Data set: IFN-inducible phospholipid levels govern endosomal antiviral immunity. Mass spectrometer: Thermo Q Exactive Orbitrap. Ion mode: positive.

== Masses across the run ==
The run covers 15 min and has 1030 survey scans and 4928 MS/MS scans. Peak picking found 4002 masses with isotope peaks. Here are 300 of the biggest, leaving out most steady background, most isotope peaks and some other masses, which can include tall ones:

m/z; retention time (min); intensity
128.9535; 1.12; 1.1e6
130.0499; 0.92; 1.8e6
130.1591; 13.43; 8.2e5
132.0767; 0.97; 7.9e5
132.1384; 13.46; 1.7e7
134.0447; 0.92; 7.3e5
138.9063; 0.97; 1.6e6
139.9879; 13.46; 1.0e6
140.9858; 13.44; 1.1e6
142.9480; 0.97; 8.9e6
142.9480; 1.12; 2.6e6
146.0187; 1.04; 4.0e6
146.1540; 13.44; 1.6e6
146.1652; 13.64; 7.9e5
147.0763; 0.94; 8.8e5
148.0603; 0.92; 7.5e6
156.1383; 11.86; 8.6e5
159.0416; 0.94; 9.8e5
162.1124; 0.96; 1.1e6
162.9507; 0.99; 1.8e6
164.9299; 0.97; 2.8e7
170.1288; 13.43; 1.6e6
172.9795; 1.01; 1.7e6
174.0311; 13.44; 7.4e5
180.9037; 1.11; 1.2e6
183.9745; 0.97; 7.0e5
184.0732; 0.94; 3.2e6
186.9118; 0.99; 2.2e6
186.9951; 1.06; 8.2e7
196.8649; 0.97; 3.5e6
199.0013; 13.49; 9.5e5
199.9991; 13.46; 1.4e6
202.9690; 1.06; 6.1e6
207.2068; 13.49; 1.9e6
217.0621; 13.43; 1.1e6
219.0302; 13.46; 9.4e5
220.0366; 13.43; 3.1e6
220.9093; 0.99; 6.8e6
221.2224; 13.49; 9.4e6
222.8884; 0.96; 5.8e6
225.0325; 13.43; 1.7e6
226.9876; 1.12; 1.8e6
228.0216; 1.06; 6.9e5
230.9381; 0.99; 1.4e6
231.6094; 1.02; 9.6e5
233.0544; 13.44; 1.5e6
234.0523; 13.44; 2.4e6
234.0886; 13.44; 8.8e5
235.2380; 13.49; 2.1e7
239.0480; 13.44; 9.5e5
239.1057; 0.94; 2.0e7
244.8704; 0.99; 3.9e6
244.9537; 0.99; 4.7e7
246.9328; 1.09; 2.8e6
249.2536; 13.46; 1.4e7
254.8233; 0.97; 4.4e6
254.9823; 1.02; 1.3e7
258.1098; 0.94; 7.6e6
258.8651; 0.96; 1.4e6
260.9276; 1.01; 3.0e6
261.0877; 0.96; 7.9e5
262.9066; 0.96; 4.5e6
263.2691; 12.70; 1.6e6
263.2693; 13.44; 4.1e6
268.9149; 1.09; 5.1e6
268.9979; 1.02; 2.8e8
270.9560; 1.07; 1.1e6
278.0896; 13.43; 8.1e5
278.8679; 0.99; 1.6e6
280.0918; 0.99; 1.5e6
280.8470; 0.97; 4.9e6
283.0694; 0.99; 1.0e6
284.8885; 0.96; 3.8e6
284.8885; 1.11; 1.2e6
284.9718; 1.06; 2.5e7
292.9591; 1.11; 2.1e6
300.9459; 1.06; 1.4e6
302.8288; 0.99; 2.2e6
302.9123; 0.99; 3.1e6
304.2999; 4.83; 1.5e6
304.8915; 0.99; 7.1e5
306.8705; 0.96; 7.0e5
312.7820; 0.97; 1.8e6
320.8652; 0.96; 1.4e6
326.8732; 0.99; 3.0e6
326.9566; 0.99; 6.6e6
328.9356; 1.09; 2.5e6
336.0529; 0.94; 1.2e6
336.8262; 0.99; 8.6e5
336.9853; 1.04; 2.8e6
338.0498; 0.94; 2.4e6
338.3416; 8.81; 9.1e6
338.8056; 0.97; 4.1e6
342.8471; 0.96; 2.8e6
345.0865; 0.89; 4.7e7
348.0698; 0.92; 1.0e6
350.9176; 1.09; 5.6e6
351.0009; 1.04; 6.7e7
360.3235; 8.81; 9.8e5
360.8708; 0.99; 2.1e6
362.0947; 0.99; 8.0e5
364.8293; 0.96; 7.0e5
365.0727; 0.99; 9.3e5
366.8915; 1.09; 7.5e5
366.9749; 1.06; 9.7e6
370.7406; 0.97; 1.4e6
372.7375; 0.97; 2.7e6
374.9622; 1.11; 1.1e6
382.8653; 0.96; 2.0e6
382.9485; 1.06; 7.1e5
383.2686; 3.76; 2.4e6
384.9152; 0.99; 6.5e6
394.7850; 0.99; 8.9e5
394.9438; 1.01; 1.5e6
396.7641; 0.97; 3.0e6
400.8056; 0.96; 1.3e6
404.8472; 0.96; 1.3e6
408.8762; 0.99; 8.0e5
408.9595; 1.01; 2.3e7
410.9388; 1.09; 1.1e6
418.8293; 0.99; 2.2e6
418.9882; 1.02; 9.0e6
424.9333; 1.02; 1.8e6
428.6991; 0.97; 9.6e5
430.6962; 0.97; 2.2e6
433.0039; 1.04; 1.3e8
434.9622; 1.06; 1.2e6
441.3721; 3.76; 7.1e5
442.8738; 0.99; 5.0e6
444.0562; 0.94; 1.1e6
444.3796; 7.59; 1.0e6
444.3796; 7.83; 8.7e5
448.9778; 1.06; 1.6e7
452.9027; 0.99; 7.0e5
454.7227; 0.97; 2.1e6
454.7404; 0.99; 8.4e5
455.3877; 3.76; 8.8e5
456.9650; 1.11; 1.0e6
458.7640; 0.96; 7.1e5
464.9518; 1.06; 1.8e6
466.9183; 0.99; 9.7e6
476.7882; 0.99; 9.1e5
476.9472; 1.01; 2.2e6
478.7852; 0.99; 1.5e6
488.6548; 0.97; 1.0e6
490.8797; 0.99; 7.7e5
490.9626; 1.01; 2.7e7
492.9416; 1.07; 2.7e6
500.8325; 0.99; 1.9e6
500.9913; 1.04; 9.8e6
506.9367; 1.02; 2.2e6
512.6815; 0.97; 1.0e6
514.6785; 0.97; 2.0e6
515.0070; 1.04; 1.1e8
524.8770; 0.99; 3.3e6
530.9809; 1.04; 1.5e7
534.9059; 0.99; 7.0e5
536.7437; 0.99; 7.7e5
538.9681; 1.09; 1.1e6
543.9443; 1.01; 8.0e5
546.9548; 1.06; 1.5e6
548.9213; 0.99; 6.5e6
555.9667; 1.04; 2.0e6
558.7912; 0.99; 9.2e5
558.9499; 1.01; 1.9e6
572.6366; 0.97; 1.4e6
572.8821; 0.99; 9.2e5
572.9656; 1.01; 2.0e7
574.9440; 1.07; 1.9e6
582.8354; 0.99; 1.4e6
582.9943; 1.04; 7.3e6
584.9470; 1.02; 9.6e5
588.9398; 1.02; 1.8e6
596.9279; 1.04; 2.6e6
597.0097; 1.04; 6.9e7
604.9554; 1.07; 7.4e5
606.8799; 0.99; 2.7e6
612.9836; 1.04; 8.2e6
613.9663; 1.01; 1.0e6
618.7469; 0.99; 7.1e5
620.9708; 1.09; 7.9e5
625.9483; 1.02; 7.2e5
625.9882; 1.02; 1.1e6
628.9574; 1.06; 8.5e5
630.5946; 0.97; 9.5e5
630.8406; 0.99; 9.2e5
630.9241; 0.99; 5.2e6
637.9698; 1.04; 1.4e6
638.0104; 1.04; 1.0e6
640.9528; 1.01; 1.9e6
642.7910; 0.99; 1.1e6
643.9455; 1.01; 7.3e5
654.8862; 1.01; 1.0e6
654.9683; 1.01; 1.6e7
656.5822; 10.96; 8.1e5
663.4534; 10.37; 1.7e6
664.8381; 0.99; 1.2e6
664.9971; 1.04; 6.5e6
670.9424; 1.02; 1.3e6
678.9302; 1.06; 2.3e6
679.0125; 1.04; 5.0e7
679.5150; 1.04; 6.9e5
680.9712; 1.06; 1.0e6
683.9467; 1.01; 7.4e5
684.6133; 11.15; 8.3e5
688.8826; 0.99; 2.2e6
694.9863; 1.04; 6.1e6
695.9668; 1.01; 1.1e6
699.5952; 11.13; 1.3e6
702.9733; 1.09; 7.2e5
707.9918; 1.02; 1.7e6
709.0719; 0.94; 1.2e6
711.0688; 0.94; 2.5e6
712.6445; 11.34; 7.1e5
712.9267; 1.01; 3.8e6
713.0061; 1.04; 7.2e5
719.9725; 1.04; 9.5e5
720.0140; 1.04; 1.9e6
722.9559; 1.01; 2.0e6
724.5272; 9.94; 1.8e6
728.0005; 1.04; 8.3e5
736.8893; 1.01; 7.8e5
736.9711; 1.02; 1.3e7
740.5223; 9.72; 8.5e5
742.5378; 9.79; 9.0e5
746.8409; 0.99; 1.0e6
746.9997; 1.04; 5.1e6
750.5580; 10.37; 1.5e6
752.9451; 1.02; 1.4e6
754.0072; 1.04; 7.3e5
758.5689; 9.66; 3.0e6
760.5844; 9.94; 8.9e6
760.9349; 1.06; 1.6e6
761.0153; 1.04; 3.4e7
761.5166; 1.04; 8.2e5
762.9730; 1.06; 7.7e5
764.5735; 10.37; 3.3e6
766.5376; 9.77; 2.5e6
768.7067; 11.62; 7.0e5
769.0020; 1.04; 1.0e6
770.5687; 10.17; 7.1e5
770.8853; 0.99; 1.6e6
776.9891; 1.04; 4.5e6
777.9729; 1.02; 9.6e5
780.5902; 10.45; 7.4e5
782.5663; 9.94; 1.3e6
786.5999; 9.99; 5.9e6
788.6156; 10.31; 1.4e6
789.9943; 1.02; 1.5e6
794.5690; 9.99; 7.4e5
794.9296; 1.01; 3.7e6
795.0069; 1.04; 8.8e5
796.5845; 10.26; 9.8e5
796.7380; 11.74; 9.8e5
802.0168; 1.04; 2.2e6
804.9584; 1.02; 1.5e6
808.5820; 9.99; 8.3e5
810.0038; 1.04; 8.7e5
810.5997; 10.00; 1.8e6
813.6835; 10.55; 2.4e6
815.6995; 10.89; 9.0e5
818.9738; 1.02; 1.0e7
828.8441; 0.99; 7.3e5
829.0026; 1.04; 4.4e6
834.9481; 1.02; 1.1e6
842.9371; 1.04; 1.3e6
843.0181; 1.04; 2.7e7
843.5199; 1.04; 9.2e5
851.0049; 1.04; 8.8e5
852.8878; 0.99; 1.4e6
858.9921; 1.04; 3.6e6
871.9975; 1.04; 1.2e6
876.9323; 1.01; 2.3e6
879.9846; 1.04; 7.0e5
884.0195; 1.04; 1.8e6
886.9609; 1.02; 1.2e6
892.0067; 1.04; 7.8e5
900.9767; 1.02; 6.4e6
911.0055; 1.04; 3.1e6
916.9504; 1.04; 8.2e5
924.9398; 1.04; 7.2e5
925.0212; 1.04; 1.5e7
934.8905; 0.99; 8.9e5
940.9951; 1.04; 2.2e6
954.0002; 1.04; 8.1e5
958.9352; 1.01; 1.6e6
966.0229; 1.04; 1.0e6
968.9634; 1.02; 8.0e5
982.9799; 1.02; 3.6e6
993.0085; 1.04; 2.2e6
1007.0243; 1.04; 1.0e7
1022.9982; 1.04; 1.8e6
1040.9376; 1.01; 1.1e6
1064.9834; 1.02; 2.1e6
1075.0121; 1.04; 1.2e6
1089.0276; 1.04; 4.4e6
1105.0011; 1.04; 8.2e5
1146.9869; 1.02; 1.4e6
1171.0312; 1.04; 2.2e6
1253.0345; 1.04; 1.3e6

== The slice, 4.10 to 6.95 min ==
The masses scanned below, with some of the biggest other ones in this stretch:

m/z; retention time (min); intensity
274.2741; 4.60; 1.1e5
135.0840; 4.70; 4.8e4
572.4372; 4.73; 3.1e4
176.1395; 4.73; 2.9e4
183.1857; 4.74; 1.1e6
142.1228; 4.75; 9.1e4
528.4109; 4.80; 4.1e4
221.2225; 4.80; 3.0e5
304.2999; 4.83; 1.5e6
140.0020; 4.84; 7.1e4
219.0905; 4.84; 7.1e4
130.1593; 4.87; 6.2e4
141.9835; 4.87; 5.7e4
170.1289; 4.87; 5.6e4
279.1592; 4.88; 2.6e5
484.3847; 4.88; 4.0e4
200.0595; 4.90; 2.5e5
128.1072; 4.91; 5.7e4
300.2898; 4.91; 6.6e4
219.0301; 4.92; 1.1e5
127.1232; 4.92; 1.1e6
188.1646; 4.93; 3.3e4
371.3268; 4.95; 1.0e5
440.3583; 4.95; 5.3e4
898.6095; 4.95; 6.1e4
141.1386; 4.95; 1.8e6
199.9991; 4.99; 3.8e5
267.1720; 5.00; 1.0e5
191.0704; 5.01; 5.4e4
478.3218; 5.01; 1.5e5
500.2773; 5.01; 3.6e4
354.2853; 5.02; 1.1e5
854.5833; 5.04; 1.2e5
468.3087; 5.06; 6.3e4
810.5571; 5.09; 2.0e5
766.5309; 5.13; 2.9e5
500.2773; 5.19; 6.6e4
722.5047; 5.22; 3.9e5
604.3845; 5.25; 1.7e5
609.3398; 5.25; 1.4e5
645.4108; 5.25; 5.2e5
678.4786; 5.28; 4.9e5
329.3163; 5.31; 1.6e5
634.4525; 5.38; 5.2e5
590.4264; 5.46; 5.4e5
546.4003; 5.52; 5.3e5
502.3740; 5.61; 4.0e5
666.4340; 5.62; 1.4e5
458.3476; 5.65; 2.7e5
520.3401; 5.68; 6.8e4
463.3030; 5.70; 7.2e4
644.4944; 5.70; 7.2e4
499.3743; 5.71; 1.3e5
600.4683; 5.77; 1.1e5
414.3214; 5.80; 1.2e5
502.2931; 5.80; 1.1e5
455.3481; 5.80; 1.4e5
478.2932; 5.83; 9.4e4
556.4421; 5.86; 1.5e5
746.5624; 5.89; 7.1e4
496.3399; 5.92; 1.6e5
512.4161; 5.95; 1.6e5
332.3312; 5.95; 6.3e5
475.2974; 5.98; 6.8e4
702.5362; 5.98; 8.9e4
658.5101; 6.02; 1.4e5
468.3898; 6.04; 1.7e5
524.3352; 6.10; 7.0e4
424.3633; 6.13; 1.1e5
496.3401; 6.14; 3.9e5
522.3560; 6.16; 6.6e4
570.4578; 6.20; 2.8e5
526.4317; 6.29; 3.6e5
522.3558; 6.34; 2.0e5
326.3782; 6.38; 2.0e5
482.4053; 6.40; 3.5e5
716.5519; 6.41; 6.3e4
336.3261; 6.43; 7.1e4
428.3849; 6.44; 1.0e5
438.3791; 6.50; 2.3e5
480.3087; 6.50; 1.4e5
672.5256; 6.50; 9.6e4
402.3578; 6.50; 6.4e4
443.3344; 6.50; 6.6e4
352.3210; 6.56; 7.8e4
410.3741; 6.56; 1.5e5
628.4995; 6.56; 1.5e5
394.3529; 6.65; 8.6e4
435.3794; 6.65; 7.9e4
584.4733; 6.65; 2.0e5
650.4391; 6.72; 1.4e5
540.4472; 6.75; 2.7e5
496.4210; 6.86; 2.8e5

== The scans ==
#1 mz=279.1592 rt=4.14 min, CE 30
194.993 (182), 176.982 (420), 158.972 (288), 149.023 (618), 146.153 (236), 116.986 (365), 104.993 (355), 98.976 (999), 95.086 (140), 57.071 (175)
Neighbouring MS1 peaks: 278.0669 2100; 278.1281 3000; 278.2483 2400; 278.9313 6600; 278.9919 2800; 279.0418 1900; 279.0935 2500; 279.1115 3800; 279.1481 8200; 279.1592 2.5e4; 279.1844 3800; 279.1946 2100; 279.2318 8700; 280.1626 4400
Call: Tentative composition C16H23O4+. Some main peaks are unassigned, so the spectrum may be mixed. The spectrum may be mixed.

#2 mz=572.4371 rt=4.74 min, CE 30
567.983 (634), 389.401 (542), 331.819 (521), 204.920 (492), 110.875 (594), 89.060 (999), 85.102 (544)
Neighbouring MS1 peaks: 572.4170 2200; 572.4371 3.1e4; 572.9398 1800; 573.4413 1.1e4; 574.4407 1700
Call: Tentative composition C28H62NO10+. Some main peaks are unassigned, so the spectrum may be mixed.

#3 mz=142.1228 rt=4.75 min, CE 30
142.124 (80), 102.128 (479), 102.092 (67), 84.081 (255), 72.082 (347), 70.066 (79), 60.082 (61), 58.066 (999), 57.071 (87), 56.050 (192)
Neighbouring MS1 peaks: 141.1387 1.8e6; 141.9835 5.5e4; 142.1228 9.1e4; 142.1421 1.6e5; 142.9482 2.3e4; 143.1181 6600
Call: Likely formula C8H15NO ([M+H]+, ion C8H16NO+). The spectrum may be mixed.
Assigned peaks:
  142.124 = precursor
  102.092 = C5H12NO+ (C3H4 lost)
  84.081 = C5H10N+ (C3H6O lost)
  72.082 = C4H10N+ (C4H6O lost)
  70.066 = C4H8N+ (C4H8O lost)
  60.082 = C3H10N+ (C5H6O lost)
  58.066 = C3H8N+ (C5H8O lost)
  57.071 = C4H9+ (C4H7NO lost)
  56.050 = C3H6N+ (C5H10O lost)

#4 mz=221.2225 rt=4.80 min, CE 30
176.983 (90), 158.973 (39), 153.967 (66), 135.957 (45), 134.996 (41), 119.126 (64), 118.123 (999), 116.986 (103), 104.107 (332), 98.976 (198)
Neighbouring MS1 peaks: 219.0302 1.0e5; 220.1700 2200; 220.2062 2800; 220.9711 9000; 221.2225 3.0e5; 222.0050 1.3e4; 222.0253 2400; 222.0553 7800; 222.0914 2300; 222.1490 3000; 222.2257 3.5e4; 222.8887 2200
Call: Small ions: 118.123 C6H16NO+, 104.107 C5H14NO+. Possible markers: 104.107 (choline). No confident formula. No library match.

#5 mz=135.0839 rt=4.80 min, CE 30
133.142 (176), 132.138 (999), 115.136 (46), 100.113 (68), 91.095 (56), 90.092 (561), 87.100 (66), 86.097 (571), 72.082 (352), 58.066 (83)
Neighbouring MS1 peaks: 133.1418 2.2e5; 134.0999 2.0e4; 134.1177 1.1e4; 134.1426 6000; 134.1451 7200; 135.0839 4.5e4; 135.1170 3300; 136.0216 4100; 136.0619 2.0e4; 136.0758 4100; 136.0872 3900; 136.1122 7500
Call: Small ions: 72.082 C4H10N+. No confident formula. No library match.

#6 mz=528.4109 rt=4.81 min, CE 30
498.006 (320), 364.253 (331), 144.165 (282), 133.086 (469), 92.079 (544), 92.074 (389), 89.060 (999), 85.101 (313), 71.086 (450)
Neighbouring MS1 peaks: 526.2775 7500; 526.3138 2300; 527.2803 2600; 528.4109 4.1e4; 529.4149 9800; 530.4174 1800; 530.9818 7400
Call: Likely formula C26H54O9 ([M+NH4]+, ion C26H58NO9+).
Assigned peaks:
  133.086 = C6H13O3+
  89.060 = C4H9O2+
  85.101 = C6H13+
  71.086 = C5H11+
Ranked candidates for C26H54O9 [M+NH4]+:
  CCCCCCCCCCOCCOCCOCCOCCOCCOCCOCCOCCO 0.46
  none of these 0.54

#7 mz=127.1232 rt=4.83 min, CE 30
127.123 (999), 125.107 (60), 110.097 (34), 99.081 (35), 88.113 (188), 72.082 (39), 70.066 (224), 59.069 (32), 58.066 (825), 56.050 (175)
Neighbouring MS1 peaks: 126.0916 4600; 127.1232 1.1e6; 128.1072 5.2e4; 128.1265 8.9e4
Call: Likely formula C7H14N2 ([M+H]+, ion C7H15N2+).
Assigned peaks:
  127.123 = precursor
  110.097 = C7H12N+ (NH3 lost)
  88.113 = C5H14N+ (C2HN lost)
  72.082 = C4H10N+ (C3H5N lost)
  70.066 = C4H8N+ (C3H7N lost)
  58.066 = C3H8N+ (C4H7N lost)
  56.050 = C3H6N+ (C4H9N lost)

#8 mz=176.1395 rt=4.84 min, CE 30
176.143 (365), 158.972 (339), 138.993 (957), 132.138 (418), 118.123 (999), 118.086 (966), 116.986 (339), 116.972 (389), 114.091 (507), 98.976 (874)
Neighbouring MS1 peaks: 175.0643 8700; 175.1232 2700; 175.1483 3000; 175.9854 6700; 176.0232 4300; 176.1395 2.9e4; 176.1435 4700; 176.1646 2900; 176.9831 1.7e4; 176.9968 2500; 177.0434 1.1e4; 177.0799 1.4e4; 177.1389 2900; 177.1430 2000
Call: Small ions: 132.138 C7H18NO+, 118.123 C6H16NO+, 118.086 C5H12NO2+. No confident formula. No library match.

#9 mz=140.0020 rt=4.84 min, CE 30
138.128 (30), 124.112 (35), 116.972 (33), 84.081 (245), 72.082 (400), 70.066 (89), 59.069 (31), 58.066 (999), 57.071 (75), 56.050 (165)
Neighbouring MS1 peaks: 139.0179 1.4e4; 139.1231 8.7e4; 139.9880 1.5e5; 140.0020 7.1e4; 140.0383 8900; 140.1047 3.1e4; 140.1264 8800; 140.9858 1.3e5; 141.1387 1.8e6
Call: No confident formula. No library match. The spectrum may be mixed.

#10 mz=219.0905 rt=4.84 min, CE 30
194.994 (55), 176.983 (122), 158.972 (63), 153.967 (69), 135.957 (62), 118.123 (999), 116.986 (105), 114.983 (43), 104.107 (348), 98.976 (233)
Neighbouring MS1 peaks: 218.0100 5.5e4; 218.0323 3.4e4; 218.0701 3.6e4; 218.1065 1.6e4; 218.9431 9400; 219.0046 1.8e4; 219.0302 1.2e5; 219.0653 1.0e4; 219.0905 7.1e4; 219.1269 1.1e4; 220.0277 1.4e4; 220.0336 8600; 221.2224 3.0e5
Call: Small ions: 118.123 C6H16NO+, 104.107 C5H14NO+. Possible markers: 104.107 (choline). No confident formula. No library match. The spectrum may be mixed.

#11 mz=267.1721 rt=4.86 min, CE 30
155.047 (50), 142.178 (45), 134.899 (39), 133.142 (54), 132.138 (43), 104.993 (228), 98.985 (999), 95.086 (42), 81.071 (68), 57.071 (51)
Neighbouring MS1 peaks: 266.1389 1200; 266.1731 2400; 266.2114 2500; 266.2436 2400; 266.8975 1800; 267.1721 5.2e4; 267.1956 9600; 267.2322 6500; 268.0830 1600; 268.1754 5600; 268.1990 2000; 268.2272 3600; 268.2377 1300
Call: [M+H]+ of C12H27O4P; best candidate, uncertain: Tributyl phosphate, CCCCOP(=O)(OCCCC)OCCCC.
Assigned peaks:
  155.047 = C4H12O4P+
  98.985 = H4O4P+
  95.086 = C7H11+
  81.071 = C6H9+
  57.071 = C4H9+
Ranked candidates for C12H27O4P [M+H]+:
  Tributyl phosphate, CCCCOP(=O)(OCCCC)OCCCC 0.65
  Triisobutyl phosphate, CC(C)COP(=O)(OCC(C)C)OCC(C)C 0.06
  none of these 0.29

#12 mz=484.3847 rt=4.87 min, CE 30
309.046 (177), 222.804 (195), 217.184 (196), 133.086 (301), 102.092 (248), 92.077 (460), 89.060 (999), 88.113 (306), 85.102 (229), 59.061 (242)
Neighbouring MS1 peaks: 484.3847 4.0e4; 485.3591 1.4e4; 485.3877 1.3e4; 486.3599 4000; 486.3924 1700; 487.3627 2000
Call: The ion is C24H54NO8+. This scan alone may not settle the call.
Assigned peaks:
  217.184 = C15H23N+•
  133.086 = C6H13O3+
  89.060 = C4H9O2+
  85.102 = C6H13+

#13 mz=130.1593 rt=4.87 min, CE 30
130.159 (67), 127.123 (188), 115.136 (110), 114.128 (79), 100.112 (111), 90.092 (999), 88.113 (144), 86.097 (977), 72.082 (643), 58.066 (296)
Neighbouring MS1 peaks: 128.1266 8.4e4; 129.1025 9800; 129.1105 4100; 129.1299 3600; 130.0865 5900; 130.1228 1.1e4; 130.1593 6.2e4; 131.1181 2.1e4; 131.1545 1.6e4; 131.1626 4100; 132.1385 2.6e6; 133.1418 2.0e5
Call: The ion is C8H20N+.
Assigned peaks:
  130.159 = precursor
  114.128 = C7H16N+ (CH4 lost)
  100.112 = C6H14N+ (C2H6 lost)
  88.113 = C5H14N+ (C3H6 lost)
  86.097 = C5H12N+ (C3H8 lost)
  72.082 = C4H10N+ (C4H10 lost)
  58.066 = C3H8N+ (C5H12 lost)
Ranked candidates for C8H20N [M]+:
  diethyl-methyl-propylazanium, CCC[N+](C)(CC)CC 0.06
  Tetraethylammonium, CC[N+](CC)(CC)CC 0.04
  none of these 0.90

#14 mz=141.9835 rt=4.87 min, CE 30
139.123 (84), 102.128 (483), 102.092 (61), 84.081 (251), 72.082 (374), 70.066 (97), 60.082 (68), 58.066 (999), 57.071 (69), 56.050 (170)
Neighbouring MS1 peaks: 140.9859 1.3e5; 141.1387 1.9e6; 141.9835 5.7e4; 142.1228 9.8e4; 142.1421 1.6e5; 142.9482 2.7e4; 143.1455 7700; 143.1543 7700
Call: No confident formula. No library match. The spectrum may be mixed.

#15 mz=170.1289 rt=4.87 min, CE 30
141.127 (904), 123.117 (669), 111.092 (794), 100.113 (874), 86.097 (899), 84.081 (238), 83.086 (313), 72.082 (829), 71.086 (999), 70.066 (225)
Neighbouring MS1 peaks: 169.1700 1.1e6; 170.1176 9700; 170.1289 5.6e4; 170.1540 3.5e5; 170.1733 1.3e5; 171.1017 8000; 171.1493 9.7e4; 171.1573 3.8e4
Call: Tentative composition C8H16N3O+. The spectrum may be mixed.
Assigned peaks:
  111.092 = C6H11N2+ (C2H5NO lost)
  100.113 = C6H14N+ (C2H2N2O lost)
  86.097 = C5H12N+ (C3H4N2O lost)
  84.081 = C5H10N+ (C3H6N2O lost)
  83.086 = C6H11+ (C2H5N3O lost)
  72.082 = C4H10N+ (C4H6N2O lost)
  71.086 = C5H11+ (C3H5N3O lost)
  70.066 = C4H8N+

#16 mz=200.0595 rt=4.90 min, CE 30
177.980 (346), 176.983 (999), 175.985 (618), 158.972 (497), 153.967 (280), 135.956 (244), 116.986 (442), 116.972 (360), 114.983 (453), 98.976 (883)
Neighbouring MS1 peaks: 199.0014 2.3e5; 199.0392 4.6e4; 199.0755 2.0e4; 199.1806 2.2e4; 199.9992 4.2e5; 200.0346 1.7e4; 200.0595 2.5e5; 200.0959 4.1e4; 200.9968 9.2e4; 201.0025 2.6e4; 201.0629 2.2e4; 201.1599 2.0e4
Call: No confident formula. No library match. The spectrum may be mixed.

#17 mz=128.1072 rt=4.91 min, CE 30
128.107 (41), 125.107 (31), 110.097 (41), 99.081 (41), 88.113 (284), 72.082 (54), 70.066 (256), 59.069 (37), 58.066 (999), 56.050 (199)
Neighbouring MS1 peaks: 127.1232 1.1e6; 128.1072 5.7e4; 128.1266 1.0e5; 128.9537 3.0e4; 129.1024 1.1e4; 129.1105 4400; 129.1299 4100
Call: Likely formula C7H13NO ([M+H]+, ion C7H14NO+). The spectrum may be mixed.
Assigned peaks:
  128.107 = precursor
  110.097 = C7H12N+ (H2O lost)
  99.081 = C6H11O+ (CH3N lost)
  72.082 = C4H10N+ (C3H4O lost)
  70.066 = C4H8N+ (C3H6O lost)
  58.066 = C3H8N+ (C4H6O lost)
  56.050 = C3H6N+ (C4H8O lost)

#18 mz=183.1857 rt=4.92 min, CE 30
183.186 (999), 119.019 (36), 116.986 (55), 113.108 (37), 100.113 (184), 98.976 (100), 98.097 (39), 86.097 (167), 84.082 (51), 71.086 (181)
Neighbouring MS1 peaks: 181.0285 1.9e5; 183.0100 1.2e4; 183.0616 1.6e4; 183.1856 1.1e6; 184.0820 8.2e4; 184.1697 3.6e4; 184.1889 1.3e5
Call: Likely formula C11H22N2 ([M+H]+, ion C11H23N2+).
Assigned peaks:
  183.186 = precursor
  113.108 = C6H13N2+ (C5H10 lost)
  100.113 = C6H14N+ (C5H9N lost)
  98.097 = C6H12N+ (C5H11N lost)
  86.097 = C5H12N+ (C6H11N lost)
  84.082 = C5H10N+ (C6H13N lost)
  71.086 = C5H11+

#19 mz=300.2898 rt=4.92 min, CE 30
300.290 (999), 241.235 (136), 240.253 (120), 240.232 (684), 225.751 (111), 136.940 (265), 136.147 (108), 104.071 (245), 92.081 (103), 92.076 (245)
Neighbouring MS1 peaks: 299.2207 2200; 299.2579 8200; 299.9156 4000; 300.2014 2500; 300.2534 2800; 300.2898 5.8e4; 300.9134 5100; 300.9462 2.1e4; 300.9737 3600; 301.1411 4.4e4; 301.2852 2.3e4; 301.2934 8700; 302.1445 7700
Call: Tentative composition C18H38NO2+.

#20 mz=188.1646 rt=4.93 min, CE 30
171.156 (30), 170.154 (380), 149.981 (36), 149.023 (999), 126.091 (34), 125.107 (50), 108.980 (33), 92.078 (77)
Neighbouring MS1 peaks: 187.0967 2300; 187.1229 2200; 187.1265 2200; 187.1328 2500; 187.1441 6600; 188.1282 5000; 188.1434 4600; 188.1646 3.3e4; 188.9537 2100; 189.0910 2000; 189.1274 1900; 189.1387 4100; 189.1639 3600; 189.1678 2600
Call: The ion is C10H22NO2+. This ion alone may not settle the call. Some main peaks are unassigned, so the spectrum may be mixed.

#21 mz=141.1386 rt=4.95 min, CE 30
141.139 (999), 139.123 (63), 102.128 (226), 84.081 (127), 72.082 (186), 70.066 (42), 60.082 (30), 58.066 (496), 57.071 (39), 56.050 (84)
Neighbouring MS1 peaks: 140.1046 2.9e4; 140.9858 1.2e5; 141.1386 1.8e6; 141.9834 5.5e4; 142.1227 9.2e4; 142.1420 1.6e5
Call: Likely formula C8H16N2 ([M+H]+, ion C8H17N2+).
Assigned peaks:
  141.139 = precursor
  102.128 = C6H16N+ (C2HN lost)
  84.081 = C5H10N+ (C3H7N lost)
  72.082 = C4H10N+ (C4H7N lost)
  70.066 = C4H8N+ (C4H9N lost)
  60.082 = C3H10N+ (C5H7N lost)
  58.066 = C3H8N+ (C5H9N lost)
  57.071 = C4H9+ (C4H8N2 lost)
  56.050 = C3H6N+ (C5H11N lost)

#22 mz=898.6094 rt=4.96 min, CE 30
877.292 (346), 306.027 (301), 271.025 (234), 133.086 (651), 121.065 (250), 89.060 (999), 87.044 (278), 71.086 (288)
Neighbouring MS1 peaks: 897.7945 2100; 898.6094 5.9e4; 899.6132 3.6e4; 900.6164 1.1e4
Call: Tentatively CCCCCCCCCc1ccc(OCCOCCOCCOCCOCCOCCOCCOCCOCCOCCOCCOCCOCCOCCOCCO)cc1 or a related isomer (C45H84O16, [M+NH4]+).
Assigned peaks:
  133.086 = C6H13O3+
  121.065 = C8H9O+
  89.060 = C4H9O2+
  87.044 = C4H7O2+
  71.086 = C5H11+
Ranked candidates for C45H84O16 [M+NH4]+:
  CCCCCCCCCc1ccc(OCCOCCOCCOCCOCCOCCOCCOCCOCCOCCOCCOCCOCCOCCOCCO)cc1 0.44
  CCCCCCC(C)(C)c1ccc(OCCOCCOCCOCCOCCOCCOCCOCCOCCOCCOCCOCCOCCOCCOCCO)cc1 0.07
  CCC(C)CCC(CC)c1ccc(OCCOCCOCCOCCOCCOCCOCCOCCOCCOCCOCCOCCOCCOCCOCCO)cc1 0.05
  CCCCCCCCCc1ccccc1OCCOCCOCCOCCOCCOCCOCCOCCOCCOCCOCCOCCOCCOCCOCCO 0.04
  none of these 0.40

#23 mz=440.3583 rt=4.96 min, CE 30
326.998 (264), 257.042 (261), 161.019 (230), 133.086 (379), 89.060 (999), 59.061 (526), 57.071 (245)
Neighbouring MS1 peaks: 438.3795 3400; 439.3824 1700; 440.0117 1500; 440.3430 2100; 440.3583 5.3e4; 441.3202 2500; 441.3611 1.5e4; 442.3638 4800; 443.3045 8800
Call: Tentative composition C22H50NO7+.
Assigned peaks:
  133.086 = C6H13O3+
  89.060 = C4H9O2+
  57.071 = C4H9+
Ranked candidates for C22H46O7 [M+NH4]+:
  CCCCCCCCCCOCCOCCOCCOCCOCCOCCO 0.26
  none of these 0.74

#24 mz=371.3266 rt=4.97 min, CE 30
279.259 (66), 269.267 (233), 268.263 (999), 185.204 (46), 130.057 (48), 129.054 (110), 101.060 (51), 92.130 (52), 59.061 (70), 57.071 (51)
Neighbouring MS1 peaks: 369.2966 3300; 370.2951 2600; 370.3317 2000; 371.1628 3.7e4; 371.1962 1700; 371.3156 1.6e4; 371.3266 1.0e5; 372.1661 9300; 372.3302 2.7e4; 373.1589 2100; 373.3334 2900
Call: Tentative composition C21H43N2O3+.

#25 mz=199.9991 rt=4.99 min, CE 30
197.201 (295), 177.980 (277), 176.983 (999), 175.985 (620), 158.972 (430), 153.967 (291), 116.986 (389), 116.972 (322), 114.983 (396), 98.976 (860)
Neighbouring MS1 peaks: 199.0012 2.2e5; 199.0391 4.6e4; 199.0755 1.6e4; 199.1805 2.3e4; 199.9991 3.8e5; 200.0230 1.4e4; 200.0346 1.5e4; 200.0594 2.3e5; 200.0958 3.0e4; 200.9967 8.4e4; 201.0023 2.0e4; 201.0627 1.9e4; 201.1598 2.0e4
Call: Reads as inorganic or metal-containing ion.

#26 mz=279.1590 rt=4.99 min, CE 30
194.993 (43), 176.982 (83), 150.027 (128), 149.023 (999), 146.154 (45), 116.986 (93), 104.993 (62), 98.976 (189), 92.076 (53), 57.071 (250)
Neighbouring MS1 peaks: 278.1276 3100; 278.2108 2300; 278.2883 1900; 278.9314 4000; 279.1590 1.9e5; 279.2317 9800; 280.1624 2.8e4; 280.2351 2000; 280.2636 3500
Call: [M+H]+ of C16H22O4; best candidate, uncertain: MEHP, CCCCC(CC)COC(=O)c1ccccc1C(=O)O.
Assigned peaks:
  149.023 = C8H5O3+
  57.071 = C4H9+
Ranked candidates for C16H22O4 [M+H]+:
  MEHP, CCCCC(CC)COC(=O)c1ccccc1C(=O)O 0.53
  Dibutyl phthalate, CCCCOC(=O)c1ccccc1C(=O)OCCCC 0.08
  Octyl hydrogen phthalate, CCCCCCCCOC(=O)c1ccccc1C(=O)O 0.06
  Diisobutyl phthalate, CC(C)COC(=O)c1ccccc1C(=O)OCC(C)C 0.04
  none of these 0.29

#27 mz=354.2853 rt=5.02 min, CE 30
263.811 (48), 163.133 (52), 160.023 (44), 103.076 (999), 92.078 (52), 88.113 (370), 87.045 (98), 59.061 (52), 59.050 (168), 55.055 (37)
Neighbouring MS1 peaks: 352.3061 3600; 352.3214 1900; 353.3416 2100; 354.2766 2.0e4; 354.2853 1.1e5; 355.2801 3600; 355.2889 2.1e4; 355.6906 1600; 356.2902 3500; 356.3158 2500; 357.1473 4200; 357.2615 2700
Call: The ion is C17H40NO6+. This scan alone may not settle the call.
Assigned peaks:
  163.133 = C8H19O3+
  103.076 = C5H11O2+
  87.045 = C4H7O2+
  59.050 = C3H7O+

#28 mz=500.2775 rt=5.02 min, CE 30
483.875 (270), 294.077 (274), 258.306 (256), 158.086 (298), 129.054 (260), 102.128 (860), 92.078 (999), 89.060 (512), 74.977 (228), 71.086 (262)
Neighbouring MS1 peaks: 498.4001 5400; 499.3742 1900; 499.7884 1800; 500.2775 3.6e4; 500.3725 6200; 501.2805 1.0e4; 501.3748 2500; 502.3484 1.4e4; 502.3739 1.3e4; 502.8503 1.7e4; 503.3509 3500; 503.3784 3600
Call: Small ions: 102.128 C6H16N+, 89.060 C4H9O2+, 71.086 C5H11+. Possible markers: 89.060 (polyethylene glycol unit). No confident formula. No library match.

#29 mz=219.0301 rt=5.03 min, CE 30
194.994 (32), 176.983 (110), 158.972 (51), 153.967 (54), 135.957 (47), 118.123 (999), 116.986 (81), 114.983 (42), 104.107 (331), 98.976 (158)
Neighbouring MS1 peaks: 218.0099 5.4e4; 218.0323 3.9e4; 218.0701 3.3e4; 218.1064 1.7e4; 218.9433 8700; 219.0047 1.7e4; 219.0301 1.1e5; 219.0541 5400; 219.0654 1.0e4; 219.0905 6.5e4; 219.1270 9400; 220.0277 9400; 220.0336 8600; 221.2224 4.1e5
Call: No confident formula. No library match. The spectrum may be mixed.

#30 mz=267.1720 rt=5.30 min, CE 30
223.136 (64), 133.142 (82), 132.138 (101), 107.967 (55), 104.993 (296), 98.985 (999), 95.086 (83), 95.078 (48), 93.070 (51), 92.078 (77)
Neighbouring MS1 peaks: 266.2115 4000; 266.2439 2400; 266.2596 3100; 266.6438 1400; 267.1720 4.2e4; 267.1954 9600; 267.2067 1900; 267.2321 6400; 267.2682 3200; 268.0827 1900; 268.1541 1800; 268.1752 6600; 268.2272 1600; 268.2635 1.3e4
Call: [M+H]+ of C12H27O4P; best candidate, uncertain: Tributyl phosphate, CCCCOP(=O)(OCCCC)OCCCC.
Assigned peaks:
  98.985 = H4O4P+
  95.086 = C7H11+
  93.070 = C7H9+
Ranked candidates for C12H27O4P [M+H]+:
  Tributyl phosphate, CCCCOP(=O)(OCCCC)OCCCC 0.64
  Triisobutyl phosphate, CC(C)COP(=O)(OCC(C)C)OCC(C)C 0.06
  none of these 0.30

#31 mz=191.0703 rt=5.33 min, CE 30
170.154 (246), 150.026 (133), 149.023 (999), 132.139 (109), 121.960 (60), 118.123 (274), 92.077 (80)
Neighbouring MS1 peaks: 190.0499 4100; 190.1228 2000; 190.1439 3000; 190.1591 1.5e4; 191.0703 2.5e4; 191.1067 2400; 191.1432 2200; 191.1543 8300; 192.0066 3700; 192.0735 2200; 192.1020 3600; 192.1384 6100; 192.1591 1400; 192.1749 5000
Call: Neutral losses: C3H6 to 149.023. No confident formula. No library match.

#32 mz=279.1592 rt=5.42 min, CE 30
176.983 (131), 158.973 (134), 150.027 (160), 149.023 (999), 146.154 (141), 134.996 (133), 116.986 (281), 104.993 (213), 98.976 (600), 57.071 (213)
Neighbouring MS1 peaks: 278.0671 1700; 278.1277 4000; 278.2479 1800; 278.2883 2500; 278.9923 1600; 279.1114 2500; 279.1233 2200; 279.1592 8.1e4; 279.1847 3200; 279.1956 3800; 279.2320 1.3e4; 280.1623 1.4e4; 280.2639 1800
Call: Tentative composition C16H23O4+. This spectrum alone may not be enough to confirm it. Some main peaks are unassigned, so the spectrum may be mixed.

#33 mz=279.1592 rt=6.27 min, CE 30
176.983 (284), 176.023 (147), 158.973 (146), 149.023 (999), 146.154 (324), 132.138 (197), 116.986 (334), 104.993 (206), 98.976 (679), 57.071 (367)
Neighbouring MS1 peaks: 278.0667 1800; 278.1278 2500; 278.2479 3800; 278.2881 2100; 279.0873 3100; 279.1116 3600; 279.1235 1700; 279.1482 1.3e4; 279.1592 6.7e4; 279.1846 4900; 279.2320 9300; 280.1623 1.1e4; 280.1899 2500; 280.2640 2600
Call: The ion is C16H23O4+. This scan alone may not settle the call. Some main peaks are unassigned, so the spectrum may be mixed.

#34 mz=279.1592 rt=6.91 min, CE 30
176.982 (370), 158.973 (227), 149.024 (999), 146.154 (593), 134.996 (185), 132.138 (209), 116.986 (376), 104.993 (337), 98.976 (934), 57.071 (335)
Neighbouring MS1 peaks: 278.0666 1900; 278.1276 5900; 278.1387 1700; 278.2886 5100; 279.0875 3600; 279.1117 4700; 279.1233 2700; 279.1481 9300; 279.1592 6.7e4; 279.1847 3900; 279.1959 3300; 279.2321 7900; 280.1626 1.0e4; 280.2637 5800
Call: Tentatively Dibutyl phthalate, CCCCOC(=O)c1ccccc1C(=O)OCCCC or a related isomer (C16H22O4, [M+H]+). Some main peaks are unassigned, so the spectrum may be mixed.

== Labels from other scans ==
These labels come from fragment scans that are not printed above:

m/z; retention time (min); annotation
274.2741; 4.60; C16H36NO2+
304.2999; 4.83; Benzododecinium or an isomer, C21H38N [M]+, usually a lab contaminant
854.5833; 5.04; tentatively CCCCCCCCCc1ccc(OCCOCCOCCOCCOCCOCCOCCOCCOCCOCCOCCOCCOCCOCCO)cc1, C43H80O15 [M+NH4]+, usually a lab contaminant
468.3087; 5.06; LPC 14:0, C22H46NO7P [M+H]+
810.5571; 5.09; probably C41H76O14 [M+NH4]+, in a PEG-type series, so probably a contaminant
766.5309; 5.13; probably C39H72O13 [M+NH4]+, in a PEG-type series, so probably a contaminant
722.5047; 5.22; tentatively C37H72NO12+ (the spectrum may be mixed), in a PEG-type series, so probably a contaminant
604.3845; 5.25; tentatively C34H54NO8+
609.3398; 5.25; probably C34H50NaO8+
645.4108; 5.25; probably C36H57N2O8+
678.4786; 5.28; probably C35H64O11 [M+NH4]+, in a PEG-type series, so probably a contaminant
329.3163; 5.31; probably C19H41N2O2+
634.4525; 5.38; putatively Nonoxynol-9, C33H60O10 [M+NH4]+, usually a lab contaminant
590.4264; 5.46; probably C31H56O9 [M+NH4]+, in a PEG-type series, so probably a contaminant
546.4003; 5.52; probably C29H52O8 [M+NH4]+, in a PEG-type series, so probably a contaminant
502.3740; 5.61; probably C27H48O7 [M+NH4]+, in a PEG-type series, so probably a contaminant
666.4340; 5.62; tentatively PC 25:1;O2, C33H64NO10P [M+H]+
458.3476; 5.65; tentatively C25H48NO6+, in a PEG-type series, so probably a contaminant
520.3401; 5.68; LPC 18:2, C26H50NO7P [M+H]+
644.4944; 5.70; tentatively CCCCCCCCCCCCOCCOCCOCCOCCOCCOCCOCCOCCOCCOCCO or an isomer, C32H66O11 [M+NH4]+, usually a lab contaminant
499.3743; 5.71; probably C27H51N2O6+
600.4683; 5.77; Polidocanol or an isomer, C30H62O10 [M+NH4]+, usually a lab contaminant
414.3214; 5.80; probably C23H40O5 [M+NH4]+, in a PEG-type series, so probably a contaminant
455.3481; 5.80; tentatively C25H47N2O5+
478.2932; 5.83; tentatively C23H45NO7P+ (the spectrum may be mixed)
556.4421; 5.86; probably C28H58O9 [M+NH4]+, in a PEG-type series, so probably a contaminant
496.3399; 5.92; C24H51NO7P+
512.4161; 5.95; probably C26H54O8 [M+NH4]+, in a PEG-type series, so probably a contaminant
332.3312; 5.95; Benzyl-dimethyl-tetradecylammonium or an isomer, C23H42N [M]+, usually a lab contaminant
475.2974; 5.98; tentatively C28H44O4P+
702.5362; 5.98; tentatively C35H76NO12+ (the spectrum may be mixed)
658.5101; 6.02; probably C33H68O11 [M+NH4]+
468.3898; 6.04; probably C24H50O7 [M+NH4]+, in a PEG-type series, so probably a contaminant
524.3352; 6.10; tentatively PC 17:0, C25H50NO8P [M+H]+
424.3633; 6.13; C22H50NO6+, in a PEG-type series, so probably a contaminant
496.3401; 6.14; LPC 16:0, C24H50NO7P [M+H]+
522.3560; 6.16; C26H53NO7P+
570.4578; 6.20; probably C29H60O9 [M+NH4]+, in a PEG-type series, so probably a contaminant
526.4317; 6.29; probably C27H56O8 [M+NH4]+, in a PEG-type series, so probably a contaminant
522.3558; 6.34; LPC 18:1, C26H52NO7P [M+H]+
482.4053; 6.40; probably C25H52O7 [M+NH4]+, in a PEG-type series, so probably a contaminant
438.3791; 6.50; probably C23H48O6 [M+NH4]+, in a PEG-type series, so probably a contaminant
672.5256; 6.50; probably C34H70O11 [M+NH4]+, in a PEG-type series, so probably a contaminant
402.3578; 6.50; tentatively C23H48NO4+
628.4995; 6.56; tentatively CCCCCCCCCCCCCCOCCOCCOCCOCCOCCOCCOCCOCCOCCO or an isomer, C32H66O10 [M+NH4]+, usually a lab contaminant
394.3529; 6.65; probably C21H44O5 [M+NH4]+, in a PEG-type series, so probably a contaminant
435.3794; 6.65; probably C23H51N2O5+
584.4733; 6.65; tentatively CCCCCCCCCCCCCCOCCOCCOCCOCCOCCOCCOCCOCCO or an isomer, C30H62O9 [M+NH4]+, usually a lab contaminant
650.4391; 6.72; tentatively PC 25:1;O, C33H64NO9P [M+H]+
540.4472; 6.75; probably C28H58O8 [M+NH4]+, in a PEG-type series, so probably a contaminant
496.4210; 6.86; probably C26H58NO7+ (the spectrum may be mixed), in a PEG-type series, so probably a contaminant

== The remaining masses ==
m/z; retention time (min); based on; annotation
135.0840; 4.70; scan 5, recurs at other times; unlabelled (perhaps background, or a peak's tail)
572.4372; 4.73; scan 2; tentatively C28H62NO10+ (the spectrum may be mixed)
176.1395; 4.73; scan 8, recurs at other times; unlabelled (perhaps background, or a peak's tail)
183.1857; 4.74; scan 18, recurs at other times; probably C11H22N2 [M+H]+ (perhaps background, or a peak's tail)
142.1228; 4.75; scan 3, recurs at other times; probably C8H15NO [M+H]+ (the spectrum may be mixed) (perhaps background, or a peak's tail)
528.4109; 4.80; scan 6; probably C26H54O9 [M+NH4]+
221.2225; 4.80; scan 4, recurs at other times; unlabelled (perhaps background, or a peak's tail)
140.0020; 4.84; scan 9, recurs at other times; unlabelled (perhaps background, or a peak's tail)
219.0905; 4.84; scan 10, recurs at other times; unlabelled (perhaps background, or a peak's tail)
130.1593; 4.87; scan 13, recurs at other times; C8H20N+ (perhaps background, or a peak's tail)
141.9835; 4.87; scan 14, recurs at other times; unlabelled (perhaps background, or a peak's tail)
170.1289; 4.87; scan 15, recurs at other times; tentatively C8H16N3O+ (the spectrum may be mixed) (perhaps background, or a peak's tail)
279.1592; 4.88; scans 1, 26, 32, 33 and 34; tentatively MEHP, C16H22O4 [M+H]+, usually a lab contaminant
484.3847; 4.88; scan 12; probably C24H54NO8+
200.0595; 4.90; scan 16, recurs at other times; unlabelled (perhaps background, or a peak's tail)
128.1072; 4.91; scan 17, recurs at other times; probably C7H13NO [M+H]+ (the spectrum may be mixed) (perhaps background, or a peak's tail)
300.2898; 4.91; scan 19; tentatively C18H38NO2+
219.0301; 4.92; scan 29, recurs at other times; unlabelled (perhaps background, or a peak's tail)
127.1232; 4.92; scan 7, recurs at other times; probably C7H14N2 [M+H]+ (perhaps background, or a peak's tail)
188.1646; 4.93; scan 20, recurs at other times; probably C10H22NO2+ (the spectrum may be mixed) (perhaps background, or a peak's tail)
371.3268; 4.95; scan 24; tentatively C21H43N2O3+
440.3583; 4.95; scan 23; tentatively C22H50NO7+
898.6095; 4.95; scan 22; tentatively CCCCCCCCCc1ccc(OCCOCCOCCOCCOCCOCCOCCOCCOCCOCCOCCOCCOCCOCCOCCO)cc1 or an isomer, C45H84O16 [M+NH4]+, usually a lab contaminant
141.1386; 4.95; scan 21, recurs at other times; probably C8H16N2 [M+H]+ (perhaps background, or a peak's tail)
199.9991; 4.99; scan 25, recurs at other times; probably an inorganic or metal-containing ion (perhaps background, or a peak's tail)
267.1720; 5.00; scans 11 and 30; tentatively Tributyl phosphate, C12H27O4P [M+H]+, usually a lab contaminant
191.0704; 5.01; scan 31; unlabelled
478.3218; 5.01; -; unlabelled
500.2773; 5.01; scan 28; unlabelled
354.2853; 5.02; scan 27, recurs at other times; probably C17H40NO6+ (perhaps background, or a peak's tail)
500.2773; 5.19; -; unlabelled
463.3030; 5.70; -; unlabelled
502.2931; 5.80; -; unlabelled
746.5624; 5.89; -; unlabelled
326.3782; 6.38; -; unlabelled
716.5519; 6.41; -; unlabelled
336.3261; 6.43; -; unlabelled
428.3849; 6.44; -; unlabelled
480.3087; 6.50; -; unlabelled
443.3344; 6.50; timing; probably [M+Na]+ of the molecule that gives 438.3791 (C23H48O6), in a PEG-type series, so probably a contaminant
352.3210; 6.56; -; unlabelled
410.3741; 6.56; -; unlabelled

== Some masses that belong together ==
- At 6.50 min, 2 masses probably come from one molecule, C23H48O6, in a PEG-type series, so probably a contaminant: 438.3791 [M+NH4]+ and 443.3344 [M+Na]+.